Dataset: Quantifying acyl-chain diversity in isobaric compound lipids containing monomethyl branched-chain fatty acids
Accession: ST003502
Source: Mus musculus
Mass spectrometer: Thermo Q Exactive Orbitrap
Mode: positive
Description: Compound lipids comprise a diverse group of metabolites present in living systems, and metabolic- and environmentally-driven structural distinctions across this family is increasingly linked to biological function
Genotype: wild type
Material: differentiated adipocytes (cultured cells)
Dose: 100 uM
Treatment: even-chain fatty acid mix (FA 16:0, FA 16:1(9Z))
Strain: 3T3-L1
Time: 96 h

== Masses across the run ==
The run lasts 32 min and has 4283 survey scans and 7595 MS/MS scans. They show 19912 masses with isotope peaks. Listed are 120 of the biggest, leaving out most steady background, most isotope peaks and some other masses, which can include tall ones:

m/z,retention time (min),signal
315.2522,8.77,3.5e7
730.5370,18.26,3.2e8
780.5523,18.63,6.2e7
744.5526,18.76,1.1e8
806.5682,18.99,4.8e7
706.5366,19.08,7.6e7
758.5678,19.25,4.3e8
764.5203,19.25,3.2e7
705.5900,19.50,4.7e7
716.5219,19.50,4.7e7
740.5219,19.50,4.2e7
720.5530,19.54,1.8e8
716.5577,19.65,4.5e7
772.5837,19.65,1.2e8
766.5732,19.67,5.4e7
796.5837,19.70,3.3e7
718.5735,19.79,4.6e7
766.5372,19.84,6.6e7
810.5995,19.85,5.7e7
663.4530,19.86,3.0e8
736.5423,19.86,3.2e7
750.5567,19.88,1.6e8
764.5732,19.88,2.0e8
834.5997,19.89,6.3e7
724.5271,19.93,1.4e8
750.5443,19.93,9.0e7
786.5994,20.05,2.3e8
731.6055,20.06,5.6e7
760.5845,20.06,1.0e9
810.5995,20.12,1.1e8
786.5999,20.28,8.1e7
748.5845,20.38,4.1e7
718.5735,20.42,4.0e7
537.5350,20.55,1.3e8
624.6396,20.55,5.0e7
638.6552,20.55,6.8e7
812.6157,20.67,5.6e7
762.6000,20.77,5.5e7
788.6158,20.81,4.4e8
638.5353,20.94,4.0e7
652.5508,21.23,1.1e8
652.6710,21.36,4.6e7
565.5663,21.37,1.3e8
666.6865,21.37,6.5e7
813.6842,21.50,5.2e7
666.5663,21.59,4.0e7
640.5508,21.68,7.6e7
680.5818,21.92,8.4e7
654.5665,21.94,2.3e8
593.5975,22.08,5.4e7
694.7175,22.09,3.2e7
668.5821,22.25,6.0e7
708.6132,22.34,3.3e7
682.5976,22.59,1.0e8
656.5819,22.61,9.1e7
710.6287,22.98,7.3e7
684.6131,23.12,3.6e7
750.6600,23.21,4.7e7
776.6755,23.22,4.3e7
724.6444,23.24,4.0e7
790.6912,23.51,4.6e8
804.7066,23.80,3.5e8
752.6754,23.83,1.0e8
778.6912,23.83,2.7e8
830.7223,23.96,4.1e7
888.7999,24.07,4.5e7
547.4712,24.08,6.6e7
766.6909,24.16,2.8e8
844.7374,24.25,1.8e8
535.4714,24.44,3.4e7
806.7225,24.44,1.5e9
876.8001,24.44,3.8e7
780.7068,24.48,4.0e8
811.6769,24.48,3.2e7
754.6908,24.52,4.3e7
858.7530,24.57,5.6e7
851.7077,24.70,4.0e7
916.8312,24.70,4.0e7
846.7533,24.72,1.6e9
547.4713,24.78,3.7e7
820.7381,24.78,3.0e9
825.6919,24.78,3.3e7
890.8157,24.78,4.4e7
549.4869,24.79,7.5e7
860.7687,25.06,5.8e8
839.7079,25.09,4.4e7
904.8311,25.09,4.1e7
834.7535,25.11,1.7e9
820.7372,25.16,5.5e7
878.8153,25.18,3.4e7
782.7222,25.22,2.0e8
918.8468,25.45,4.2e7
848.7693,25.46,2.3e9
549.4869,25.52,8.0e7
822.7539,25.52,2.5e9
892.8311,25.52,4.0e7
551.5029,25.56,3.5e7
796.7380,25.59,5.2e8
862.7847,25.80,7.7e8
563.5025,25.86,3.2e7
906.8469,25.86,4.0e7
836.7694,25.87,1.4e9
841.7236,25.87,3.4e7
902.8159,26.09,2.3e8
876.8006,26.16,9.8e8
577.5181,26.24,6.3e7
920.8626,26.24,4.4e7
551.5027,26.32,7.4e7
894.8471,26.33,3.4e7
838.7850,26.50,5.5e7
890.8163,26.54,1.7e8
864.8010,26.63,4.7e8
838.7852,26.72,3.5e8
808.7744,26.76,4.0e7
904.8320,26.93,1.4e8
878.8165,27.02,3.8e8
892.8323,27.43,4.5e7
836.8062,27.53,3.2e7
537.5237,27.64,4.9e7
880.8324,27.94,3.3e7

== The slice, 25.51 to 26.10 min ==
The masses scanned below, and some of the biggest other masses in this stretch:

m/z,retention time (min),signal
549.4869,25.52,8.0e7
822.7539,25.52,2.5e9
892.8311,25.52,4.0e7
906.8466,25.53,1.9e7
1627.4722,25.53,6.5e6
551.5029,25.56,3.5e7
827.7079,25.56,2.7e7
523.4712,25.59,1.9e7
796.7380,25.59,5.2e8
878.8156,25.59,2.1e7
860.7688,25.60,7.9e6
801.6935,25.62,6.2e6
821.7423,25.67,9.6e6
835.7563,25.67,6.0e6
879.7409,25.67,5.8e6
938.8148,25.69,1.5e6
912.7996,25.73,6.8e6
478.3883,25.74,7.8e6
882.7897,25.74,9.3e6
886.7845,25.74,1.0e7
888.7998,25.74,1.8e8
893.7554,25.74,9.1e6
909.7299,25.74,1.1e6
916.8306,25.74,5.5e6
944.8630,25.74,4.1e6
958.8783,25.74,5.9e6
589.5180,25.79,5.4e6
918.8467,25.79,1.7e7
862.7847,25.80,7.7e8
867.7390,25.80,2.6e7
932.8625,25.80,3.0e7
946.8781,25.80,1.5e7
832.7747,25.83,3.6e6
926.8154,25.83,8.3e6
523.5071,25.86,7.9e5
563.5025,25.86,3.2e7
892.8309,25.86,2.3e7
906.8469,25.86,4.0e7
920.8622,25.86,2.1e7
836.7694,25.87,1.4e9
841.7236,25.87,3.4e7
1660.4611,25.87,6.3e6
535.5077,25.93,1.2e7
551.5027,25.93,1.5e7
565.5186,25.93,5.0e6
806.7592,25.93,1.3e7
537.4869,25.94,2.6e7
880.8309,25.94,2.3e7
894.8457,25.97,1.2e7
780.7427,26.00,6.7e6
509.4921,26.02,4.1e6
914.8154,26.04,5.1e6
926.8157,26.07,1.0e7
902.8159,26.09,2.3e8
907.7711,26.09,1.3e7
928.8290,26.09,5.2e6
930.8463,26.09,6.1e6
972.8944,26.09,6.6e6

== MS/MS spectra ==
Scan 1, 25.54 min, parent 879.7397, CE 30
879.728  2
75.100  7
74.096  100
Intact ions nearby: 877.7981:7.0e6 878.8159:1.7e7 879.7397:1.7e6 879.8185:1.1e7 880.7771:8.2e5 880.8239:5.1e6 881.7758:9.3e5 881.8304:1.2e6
Composition C55H100NaO6+; not identified further. This scan alone may not settle the call. Some main peaks are unassigned, so the spectrum may be mixed. The spectrum may be mixed.

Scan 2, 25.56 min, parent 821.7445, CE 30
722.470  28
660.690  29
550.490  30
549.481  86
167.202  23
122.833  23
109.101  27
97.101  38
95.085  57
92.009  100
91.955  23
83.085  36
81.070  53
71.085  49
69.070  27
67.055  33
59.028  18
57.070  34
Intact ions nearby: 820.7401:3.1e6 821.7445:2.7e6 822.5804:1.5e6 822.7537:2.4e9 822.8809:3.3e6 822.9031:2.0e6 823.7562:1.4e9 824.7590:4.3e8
Low-mass fragments fit 109.101 C8H13+, 97.101 C7H13+, 95.085 C7H11+, 83.085 C6H11+, 81.070 C6H9+, 71.085 C5H11+, 69.070 C5H9+, 67.055 C5H7+, 57.070 C4H9+. No confident formula. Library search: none.

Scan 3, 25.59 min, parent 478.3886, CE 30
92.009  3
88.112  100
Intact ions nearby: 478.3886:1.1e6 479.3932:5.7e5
Composition C29H52NO4+; not identified further. Likely class: Steroids and steroid derivatives.
Fragment ions: 88.112 C5H14N+

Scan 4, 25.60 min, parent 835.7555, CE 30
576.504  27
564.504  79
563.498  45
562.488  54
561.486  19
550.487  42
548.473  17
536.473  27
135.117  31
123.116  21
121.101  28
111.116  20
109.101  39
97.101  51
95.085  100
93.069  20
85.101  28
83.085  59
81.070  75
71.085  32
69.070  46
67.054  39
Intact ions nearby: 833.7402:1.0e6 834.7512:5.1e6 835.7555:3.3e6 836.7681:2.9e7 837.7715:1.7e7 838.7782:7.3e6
Best ion formula, uncertain: C52H100NO6+.

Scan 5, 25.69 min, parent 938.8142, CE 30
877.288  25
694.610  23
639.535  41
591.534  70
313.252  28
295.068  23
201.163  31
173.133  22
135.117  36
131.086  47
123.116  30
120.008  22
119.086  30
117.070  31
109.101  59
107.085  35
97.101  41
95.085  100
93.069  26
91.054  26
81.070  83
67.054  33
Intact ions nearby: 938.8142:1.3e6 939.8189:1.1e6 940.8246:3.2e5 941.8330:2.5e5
Composition C60H108NO6+; not identified further. Likely class: Glycerolipids.
Fragment ions: 67.054 C5H7+ | 81.070 C6H9+ | 91.054 C7H7+ | 93.069 C7H9+ | 95.085 C7H11+ | 97.101 C7H13+ | 107.085 C8H11+ | 109.101 C8H13+ | 117.070 C9H9+ | 119.086 C9H11+ | 123.116 C9H15+ | 131.086 C10H11+ | 135.117 C10H15+ | 173.133 C13H17+ | 201.163 C15H21+ | 313.252 C22H33O+ | 591.534 C38H71O4+ | 694.610 C46H80NO3+

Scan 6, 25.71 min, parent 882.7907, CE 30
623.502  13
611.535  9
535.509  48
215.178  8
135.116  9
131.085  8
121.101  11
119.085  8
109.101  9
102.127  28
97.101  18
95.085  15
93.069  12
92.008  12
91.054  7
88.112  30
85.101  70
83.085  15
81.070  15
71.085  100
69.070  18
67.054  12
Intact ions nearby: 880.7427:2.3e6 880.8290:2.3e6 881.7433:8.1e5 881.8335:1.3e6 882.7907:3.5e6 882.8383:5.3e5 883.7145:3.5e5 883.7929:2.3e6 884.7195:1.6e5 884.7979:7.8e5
Composition C57H104NO5+; not identified further. Likely class: Glycerolipids.
Fragment ions: 67.054 C5H7+ | 69.070 C5H9+ | 71.085 C5H11+ | 81.070 C6H9+ | 83.085 C6H11+ | 85.101 C6H13+ | 91.054 C7H7+ | 93.069 C7H9+ | 95.085 C7H11+ | 97.101 C7H13+ | 109.101 C8H13+ | 119.085 C9H11+ | 121.101 C9H13+ | 131.085 C10H11+ | 135.116 C10H15+ | 215.178 C16H23+ | 535.509 C35H67O3+

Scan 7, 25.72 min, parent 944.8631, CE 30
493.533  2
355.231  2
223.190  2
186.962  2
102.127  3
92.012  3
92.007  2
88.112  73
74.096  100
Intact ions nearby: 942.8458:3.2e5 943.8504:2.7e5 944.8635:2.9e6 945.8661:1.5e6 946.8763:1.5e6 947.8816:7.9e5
Best ion formula, uncertain: C60H114NO6+.

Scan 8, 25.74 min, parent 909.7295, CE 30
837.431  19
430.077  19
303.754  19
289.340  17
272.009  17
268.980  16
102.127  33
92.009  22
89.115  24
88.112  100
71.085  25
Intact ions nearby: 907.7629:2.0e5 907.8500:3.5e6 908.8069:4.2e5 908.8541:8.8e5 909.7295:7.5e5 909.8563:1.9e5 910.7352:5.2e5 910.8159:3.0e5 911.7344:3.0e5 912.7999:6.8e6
Best ion formula, uncertain: C56H102KO6+. Another ion of the same compound would help confirm this. Some main peaks are unassigned, so the spectrum may be mixed.

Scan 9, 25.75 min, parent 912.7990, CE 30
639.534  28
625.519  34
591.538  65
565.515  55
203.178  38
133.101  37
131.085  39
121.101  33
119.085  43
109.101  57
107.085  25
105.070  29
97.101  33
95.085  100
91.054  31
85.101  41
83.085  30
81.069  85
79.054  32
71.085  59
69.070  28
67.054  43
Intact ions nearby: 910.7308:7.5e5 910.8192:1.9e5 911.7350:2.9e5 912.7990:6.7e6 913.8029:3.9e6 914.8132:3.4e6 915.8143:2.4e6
Lipid: TG 55:5 (C58H102O6, [M+NH4]+).
Fragment ions: 67.054 C5H7+ | 69.070 C5H9+ | 71.085 C5H11+ | 79.054 C6H7+ | 81.069 C6H9+ | 83.085 C6H11+ | 85.101 C6H13+ | 91.054 C7H7+ | 95.085 C7H11+ | 97.101 C7H13+ | 105.070 C8H9+ | 107.085 C8H11+ | 109.101 C8H13+ | 119.085 C9H11+ | 121.101 C9H13+ | 131.085 C10H11+ | 133.101 C10H13+ | 203.178 C15H23+ | 625.519 C41H69O4+ | 639.534 C42H71O4+

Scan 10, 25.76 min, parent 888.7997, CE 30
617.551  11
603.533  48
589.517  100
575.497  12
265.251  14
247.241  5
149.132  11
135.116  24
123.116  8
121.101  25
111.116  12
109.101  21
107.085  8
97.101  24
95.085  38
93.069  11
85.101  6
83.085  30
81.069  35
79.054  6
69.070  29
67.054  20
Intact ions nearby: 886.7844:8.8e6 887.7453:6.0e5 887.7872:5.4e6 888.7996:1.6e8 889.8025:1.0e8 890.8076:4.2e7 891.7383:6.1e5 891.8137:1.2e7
Appears at about the same time as scan 8, and together they fit one molecule, C56H102O6, as [M+K]+ there and [M+NH4]+ here. triacylglycerol; TG 53:3; C56H102O6; [M+NH4]+. Sum composition; the individual chains are not resolved.
Fragment ions: 67.054 C5H7+ | 69.070 C5H9+ | 79.054 C6H7+ | 81.069 C6H9+ | 83.085 C6H11+ | 85.101 C6H13+ | 93.069 C7H9+ | 95.085 C7H11+ | 97.101 C7H13+ | 107.085 C8H11+ | 109.101 C8H13+ | 111.116 C8H15+ | 121.101 C9H13+ | 123.116 C9H15+ | 135.116 C10H15+ | 149.132 C11H17+ | 247.241 C18H31+ | 265.251 C18H33O+ | 589.517 C38H69O4+ | 603.533 C39H71O4+

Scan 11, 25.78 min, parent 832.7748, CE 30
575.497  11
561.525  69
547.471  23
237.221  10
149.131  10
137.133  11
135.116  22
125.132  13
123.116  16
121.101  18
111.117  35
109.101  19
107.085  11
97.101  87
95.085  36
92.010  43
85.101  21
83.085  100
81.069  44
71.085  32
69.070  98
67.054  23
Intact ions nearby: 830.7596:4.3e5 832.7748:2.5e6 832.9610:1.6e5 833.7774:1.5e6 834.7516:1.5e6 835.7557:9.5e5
Ion C53H102NO5+, likely [M+NH4]+ of C53H98O5; structure open. Likely class: Glycerolipids.
Fragment ions: 67.054 C5H7+ | 69.070 C5H9+ | 71.085 C5H11+ | 81.069 C6H9+ | 83.085 C6H11+ | 85.101 C6H13+ | 95.085 C7H11+ | 97.101 C7H13+ | 107.085 C8H11+ | 109.101 C8H13+ | 111.117 C8H15+ | 121.101 C9H13+ | 123.116 C9H15+ | 125.132 C9H17+ | 135.116 C10H15+ | 137.133 C10H17+ | 149.131 C11H17+ | 237.221 C16H29O+ | 547.471 C35H63O4+

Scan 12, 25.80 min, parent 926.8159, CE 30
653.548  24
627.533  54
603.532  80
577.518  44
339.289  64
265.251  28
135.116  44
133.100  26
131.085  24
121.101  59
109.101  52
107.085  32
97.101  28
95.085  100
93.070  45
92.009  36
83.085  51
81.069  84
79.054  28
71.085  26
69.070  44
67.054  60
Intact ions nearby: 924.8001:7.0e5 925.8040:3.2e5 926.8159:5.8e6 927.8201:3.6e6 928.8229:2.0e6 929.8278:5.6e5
Best ion formula, uncertain: C59H108NO6+.
Fragment ions: 67.054 C5H7+ | 69.070 C5H9+ | 71.085 C5H11+ | 79.054 C6H7+ | 81.069 C6H9+ | 83.085 C6H11+ | 93.070 C7H9+ | 95.085 C7H11+ | 97.101 C7H13+ | 107.085 C8H11+ | 109.101 C8H13+ | 121.101 C9H13+ | 131.085 C10H11+ | 133.100 C10H13+ | 135.116 C10H15+ | 265.251 C18H33O+ | 339.289 C21H39O3+ | 577.518 C37H69O4+ | 603.532 C39H71O4+ | 627.533 C41H71O4+ | 653.548 C43H73O4+

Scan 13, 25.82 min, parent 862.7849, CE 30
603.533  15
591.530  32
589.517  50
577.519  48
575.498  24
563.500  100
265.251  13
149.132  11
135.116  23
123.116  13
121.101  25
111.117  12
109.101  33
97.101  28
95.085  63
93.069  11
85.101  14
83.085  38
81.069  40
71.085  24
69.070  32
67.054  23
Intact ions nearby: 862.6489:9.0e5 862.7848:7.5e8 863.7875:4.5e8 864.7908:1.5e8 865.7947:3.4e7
triacylglycerol; TG 51:2; C54H100O6; [M+NH4]+.
Fragment ions: 67.054 C5H7+ | 69.070 C5H9+ | 71.085 C5H11+ | 81.069 C6H9+ | 83.085 C6H11+ | 85.101 C6H13+ | 93.069 C7H9+ | 95.085 C7H11+ | 97.101 C7H13+ | 109.101 C8H13+ | 111.117 C8H15+ | 121.101 C9H13+ | 123.116 C9H15+ | 135.116 C10H15+ | 149.132 C11H17+ | 577.519 C37H69O4+ | 589.517 C38H69O4+ | 603.533 C39H71O4+

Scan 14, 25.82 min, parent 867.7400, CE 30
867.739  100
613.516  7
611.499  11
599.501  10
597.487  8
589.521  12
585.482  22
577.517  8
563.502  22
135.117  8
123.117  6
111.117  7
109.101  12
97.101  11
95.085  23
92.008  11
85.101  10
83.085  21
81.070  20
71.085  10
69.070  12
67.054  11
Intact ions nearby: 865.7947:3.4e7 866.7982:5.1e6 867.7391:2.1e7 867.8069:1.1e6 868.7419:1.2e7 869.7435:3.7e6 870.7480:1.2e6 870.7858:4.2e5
Elutes with scan 13, and the two masses fit one molecule, C54H100O6, as [M+NH4]+ there and [M+Na]+ here. The ion is then C54H100NaO6+.
Fragment ions: 67.054 C5H7+ | 69.070 C5H9+ | 71.085 C5H11+ | 81.070 C6H9+ | 83.085 C6H11+ | 85.101 C6H13+ | 95.085 C7H11+ | 97.101 C7H13+ | 109.101 C8H13+ | 111.117 C8H15+ | 123.117 C9H15+ | 135.117 C10H15+ | 563.502 C36H67O4+ | 577.517 C37H69O4+ | 585.482 C36H66NaO4+ | 611.499 C38H68NaO4+ | 867.739 precursor

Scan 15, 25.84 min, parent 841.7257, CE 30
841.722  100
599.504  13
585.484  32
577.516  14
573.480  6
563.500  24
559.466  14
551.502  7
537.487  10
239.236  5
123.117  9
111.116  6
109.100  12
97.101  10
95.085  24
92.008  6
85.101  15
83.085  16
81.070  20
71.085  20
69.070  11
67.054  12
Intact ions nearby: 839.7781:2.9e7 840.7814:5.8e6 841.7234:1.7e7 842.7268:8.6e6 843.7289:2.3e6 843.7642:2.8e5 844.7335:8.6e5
Ion C52H98NaO6+, likely [M+Na]+ of C52H98O6; structure open. Likely class: Glycerolipids.
Fragment ions: 67.054 C5H7+ | 69.070 C5H9+ | 71.085 C5H11+ | 81.070 C6H9+ | 83.085 C6H11+ | 85.101 C6H13+ | 95.085 C7H11+ | 97.101 C7H13+ | 109.100 C8H13+ | 111.116 C8H15+ | 123.117 C9H15+ | 239.236 C16H31O+ | 537.487 C34H65O4+ | 551.502 C35H67O4+ | 585.484 C36H66NaO4+ | 841.722 precursor

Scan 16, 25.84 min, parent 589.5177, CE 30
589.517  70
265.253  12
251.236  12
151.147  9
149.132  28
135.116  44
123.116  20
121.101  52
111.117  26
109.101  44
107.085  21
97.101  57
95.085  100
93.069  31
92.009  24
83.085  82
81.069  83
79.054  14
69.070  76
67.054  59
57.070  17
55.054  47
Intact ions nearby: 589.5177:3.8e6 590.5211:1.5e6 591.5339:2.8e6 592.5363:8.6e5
Elutes with scan 13, which has this ion among its fragments, so it may be a piece broken off in the ion source. From this scan alone: Composition C38H69O4+; not identified further. Likely class: Glycerolipids.
Fragment ions: 55.054 C4H7+ | 57.070 C4H9+ | 67.054 C5H7+ | 69.070 C5H9+ | 79.054 C6H7+ | 81.069 C6H9+ | 83.085 C6H11+ | 93.069 C7H9+ | 95.085 C7H11+ | 97.101 C7H13+ | 107.085 C8H11+ | 109.101 C8H13+ | 111.117 C8H15+ | 121.101 C9H13+ | 123.116 C9H15+ | 135.116 C10H15+ | 149.132 C11H17+ | 151.147 C11H19+ | 251.236 C17H31O+ | 265.253 C18H33O+ | 589.517 precursor

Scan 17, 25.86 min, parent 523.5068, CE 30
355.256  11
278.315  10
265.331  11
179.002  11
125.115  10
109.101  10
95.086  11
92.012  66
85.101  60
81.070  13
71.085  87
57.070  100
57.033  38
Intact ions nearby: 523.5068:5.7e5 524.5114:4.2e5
Best ion formula, uncertain: C34H67O3+.
Fragment ions: 57.033 C3H5O+ | 57.070 C4H9+ | 71.085 C5H11+ | 81.070 C6H9+ | 85.101 C6H13+ | 95.086 C7H11+ | 109.101 C8H13+

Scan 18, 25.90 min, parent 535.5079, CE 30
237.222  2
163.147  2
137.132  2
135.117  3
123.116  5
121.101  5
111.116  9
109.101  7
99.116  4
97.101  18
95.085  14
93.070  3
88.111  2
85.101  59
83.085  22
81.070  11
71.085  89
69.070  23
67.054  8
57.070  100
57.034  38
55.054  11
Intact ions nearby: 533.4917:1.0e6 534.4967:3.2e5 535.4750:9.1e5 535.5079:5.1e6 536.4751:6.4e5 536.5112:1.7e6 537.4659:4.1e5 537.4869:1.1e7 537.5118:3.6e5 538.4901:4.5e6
The ion is best explained as C35H67O3+.
Fragment ions: 55.054 C4H7+ | 57.034 C3H5O+ | 57.070 C4H9+ | 67.054 C5H7+ | 69.070 C5H9+ | 71.085 C5H11+ | 81.070 C6H9+ | 83.085 C6H11+ | 85.101 C6H13+ | 95.085 C7H11+ | 97.101 C7H13+ | 99.116 C7H15+ | 109.101 C8H13+ | 111.116 C8H15+ | 121.101 C9H13+ | 123.116 C9H15+

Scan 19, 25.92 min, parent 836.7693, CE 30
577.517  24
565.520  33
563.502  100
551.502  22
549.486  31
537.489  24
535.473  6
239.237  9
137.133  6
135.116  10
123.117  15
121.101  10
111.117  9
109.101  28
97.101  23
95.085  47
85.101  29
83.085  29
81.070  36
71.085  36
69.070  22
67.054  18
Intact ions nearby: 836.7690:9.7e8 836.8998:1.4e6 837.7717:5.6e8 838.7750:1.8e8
Appears at about the same time as scan 15, and the two masses fit one molecule, C52H98O6, as [M+Na]+ there and [M+NH4]+ here. Lipid: TG 49:1 (C52H98O6, [M+NH4]+). Only the total of carbons and double bonds is known.
Fragment ions: 67.054 C5H7+ | 69.070 C5H9+ | 71.085 C5H11+ | 81.070 C6H9+ | 83.085 C6H11+ | 85.101 C6H13+ | 95.085 C7H11+ | 97.101 C7H13+ | 109.101 C8H13+ | 111.117 C8H15+ | 121.101 C9H13+ | 123.117 C9H15+ | 135.116 C10H15+ | 137.133 C10H17+ | 535.473 C34H63O4+ | 549.486 C35H65O4+ | 551.502 C35H67O4+ | 563.502 C36H67O4+ | 577.517 C37H69O4+

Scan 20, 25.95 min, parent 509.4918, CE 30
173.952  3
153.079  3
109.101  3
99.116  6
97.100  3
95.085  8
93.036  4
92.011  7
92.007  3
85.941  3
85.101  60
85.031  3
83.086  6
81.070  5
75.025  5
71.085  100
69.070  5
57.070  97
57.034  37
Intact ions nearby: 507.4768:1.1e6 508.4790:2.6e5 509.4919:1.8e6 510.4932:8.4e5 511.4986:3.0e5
Best ion formula, uncertain: C33H65O3+.
Fragment ions: 57.034 C3H5O+ | 57.070 C4H9+ | 69.070 C5H9+ | 71.085 C5H11+ | 81.070 C6H9+ | 83.086 C6H11+ | 85.101 C6H13+ | 95.085 C7H11+ | 99.116 C7H15+

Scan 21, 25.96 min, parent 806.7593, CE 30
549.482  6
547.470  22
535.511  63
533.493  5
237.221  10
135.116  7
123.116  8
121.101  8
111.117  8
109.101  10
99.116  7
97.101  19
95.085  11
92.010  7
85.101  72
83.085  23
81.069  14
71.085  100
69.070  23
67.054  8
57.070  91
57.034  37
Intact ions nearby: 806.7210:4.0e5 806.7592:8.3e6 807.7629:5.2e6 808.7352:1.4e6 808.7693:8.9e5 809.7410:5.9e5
Ion C51H100NO5+, likely [M+NH4]+ of C51H96O5; structure open. Likely class: Glycerolipids.
Fragment ions: 57.034 C3H5O+ | 57.070 C4H9+ | 67.054 C5H7+ | 69.070 C5H9+ | 71.085 C5H11+ | 81.069 C6H9+ | 83.085 C6H11+ | 85.101 C6H13+ | 95.085 C7H11+ | 97.101 C7H13+ | 99.116 C7H15+ | 109.101 C8H13+ | 111.117 C8H15+ | 121.101 C9H13+ | 123.116 C9H15+ | 135.116 C10H15+ | 237.221 C16H29O+ | 533.493 C35H65O3+

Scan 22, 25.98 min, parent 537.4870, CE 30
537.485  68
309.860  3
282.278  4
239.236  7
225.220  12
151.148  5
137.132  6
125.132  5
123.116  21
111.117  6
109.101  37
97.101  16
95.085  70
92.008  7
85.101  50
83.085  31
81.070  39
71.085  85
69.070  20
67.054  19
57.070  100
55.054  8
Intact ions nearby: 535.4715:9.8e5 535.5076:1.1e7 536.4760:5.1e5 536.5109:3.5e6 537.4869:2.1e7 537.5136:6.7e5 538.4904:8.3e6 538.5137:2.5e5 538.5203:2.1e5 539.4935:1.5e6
Composition C34H65O4+; not identified further. Likely class: Glycerolipids.
Fragment ions: 55.054 C4H7+ | 57.070 C4H9+ | 67.054 C5H7+ | 69.070 C5H9+ | 71.085 C5H11+ | 81.070 C6H9+ | 83.085 C6H11+ | 85.101 C6H13+ | 95.085 C7H11+ | 97.101 C7H13+ | 109.101 C8H13+ | 111.117 C8H15+ | 123.116 C9H15+ | 125.132 C9H17+ | 137.132 C10H17+ | 151.148 C11H19+ | 225.220 C15H29O+ | 239.236 C16H31O+ | 537.485 precursor

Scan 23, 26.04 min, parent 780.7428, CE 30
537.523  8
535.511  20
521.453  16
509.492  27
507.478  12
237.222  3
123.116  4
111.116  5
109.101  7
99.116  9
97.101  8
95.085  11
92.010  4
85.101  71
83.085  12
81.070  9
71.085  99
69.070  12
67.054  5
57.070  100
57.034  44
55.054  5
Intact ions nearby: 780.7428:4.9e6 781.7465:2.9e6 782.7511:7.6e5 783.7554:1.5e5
Ion C49H98NO5+, likely [M+NH4]+ of C49H94O5; structure open. Likely class: Glycerolipids.
Fragment ions: 55.054 C4H7+ | 57.034 C3H5O+ | 57.070 C4H9+ | 67.054 C5H7+ | 69.070 C5H9+ | 71.085 C5H11+ | 81.070 C6H9+ | 83.085 C6H11+ | 85.101 C6H13+ | 95.085 C7H11+ | 97.101 C7H13+ | 99.116 C7H15+ | 109.101 C8H13+ | 111.116 C8H15+ | 123.116 C9H15+ | 509.492 C33H65O3+ | 537.523 C35H69O3+

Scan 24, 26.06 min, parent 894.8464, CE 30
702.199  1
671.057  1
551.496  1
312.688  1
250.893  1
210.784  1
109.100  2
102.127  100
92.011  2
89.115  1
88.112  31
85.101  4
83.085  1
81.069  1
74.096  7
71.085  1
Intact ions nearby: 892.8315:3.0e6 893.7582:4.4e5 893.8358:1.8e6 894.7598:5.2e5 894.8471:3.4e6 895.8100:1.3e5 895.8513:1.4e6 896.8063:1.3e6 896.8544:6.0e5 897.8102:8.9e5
Best ion formula, uncertain: C56H112NO6+.
Fragment ions: 85.101 C6H13+

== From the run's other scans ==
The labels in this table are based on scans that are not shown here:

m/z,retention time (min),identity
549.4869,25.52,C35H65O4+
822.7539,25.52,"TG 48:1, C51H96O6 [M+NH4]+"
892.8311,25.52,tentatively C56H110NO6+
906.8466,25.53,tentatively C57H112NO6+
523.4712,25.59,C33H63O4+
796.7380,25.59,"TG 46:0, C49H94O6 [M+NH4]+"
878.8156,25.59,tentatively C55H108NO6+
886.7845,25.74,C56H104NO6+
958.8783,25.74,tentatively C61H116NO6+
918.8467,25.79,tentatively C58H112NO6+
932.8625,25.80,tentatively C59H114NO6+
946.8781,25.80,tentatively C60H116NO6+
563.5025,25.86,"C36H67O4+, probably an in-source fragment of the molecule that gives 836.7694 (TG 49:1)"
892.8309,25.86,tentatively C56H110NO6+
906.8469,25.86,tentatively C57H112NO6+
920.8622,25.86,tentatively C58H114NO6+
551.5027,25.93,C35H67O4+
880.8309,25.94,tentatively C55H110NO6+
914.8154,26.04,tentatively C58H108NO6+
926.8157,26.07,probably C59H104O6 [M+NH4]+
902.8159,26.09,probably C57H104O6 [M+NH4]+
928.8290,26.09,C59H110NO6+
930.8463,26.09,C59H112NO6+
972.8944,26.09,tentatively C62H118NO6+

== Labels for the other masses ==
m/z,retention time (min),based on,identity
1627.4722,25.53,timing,probably [2M+NH4]+ of the molecule that gives 822.7539 (TG 48:1)
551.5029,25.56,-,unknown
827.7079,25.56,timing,probably [M+Na]+ of the molecule that gives 822.7539 (TG 48:1)
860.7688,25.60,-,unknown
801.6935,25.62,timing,probably [M+Na]+ of the molecule that gives 796.7380 (TG 46:0)
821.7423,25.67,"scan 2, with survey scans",probably an isotope peak of 820.7385
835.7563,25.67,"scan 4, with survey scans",probably an isotope peak of 834.7527
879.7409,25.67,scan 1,probably C55H100NaO6+ (the spectrum may be mixed)
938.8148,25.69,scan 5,C60H108NO6+
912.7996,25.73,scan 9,"TG 55:5, C58H102O6 [M+NH4]+"
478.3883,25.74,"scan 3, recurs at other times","C29H52NO4+ (perhaps background, or a peak's tail)"
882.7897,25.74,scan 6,C57H104NO5+
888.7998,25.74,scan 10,"TG 53:3, C56H102O6 [M+NH4]+"
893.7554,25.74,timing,probably [M+Na]+ of the molecule that gives 888.7998 (TG 53:3)
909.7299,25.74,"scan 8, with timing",probably [M+K]+ of the molecule that gives 888.7998 (TG 53:3)
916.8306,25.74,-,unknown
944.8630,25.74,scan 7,tentatively C60H114NO6+
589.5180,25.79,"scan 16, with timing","C38H69O4+, probably an in-source fragment of the molecule that gives 862.7847 (TG 51:2)"
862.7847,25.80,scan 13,"TG 51:2, C54H100O6 [M+NH4]+"
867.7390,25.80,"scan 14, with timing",probably [M+Na]+ of the molecule that gives 862.7847 (TG 51:2)
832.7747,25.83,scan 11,probably C53H98O5 [M+NH4]+
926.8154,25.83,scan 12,tentatively C59H108NO6+
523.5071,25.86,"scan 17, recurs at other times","tentatively C34H67O3+ (perhaps background, or a peak's tail)"
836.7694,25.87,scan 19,"TG 49:1, C52H98O6 [M+NH4]+"
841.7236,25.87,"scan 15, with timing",probably [M+Na]+ of the molecule that gives 836.7694 (TG 49:1)
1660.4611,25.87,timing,probably [2M+Na]+ of the molecule that gives 836.7694 (TG 49:1)
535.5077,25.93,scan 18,C35H67O3+
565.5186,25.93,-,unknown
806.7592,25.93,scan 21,probably C51H96O5 [M+NH4]+
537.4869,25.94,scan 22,C34H65O4+
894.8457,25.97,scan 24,tentatively C56H112NO6+
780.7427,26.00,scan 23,probably C49H94O5 [M+NH4]+
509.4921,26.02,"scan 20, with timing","C33H65O3+, probably an in-source fragment of the molecule that gives 780.7427 (C49H94O5)"
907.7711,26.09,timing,probably [M+Na]+ of the molecule that gives 902.8159 (C57H104O6)

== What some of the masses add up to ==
- At 25.52 min, 3 masses probably come from one molecule, TG 48:1 (C51H96O6): 822.7539 [M+NH4]+, 827.7079 [M+Na]+ and 1627.4722 [2M+NH4]+.
- At 25.59 min, 2 masses probably come from one molecule, TG 46:0 (C49H94O6): 796.7380 [M+NH4]+ and 801.6935 [M+Na]+.
- At 25.74 min, 3 masses probably come from one molecule, TG 53:3 (C56H102O6): 888.7998 [M+NH4]+, 893.7554 [M+Na]+ and 909.7299 [M+K]+.
- At 25.80 min, 3 masses probably come from one molecule, TG 51:2 (C54H100O6): 862.7847 [M+NH4]+, 867.7390 [M+Na]+ and 589.5180 fragment.
- At 25.87 min, 4 masses probably come from one molecule, TG 49:1 (C52H98O6): 836.7694 [M+NH4]+, 841.7236 [M+Na]+, 1660.4611 [2M+Na]+ and 563.5025 fragment.
- At 26.00 min, 2 masses probably come from one molecule, C49H94O5: 780.7427 [M+NH4]+ and 509.4921 fragment.
- At 26.09 min, 2 masses probably come from one molecule, C57H104O6: 902.8159 [M+NH4]+ and 907.7711 [M+Na]+.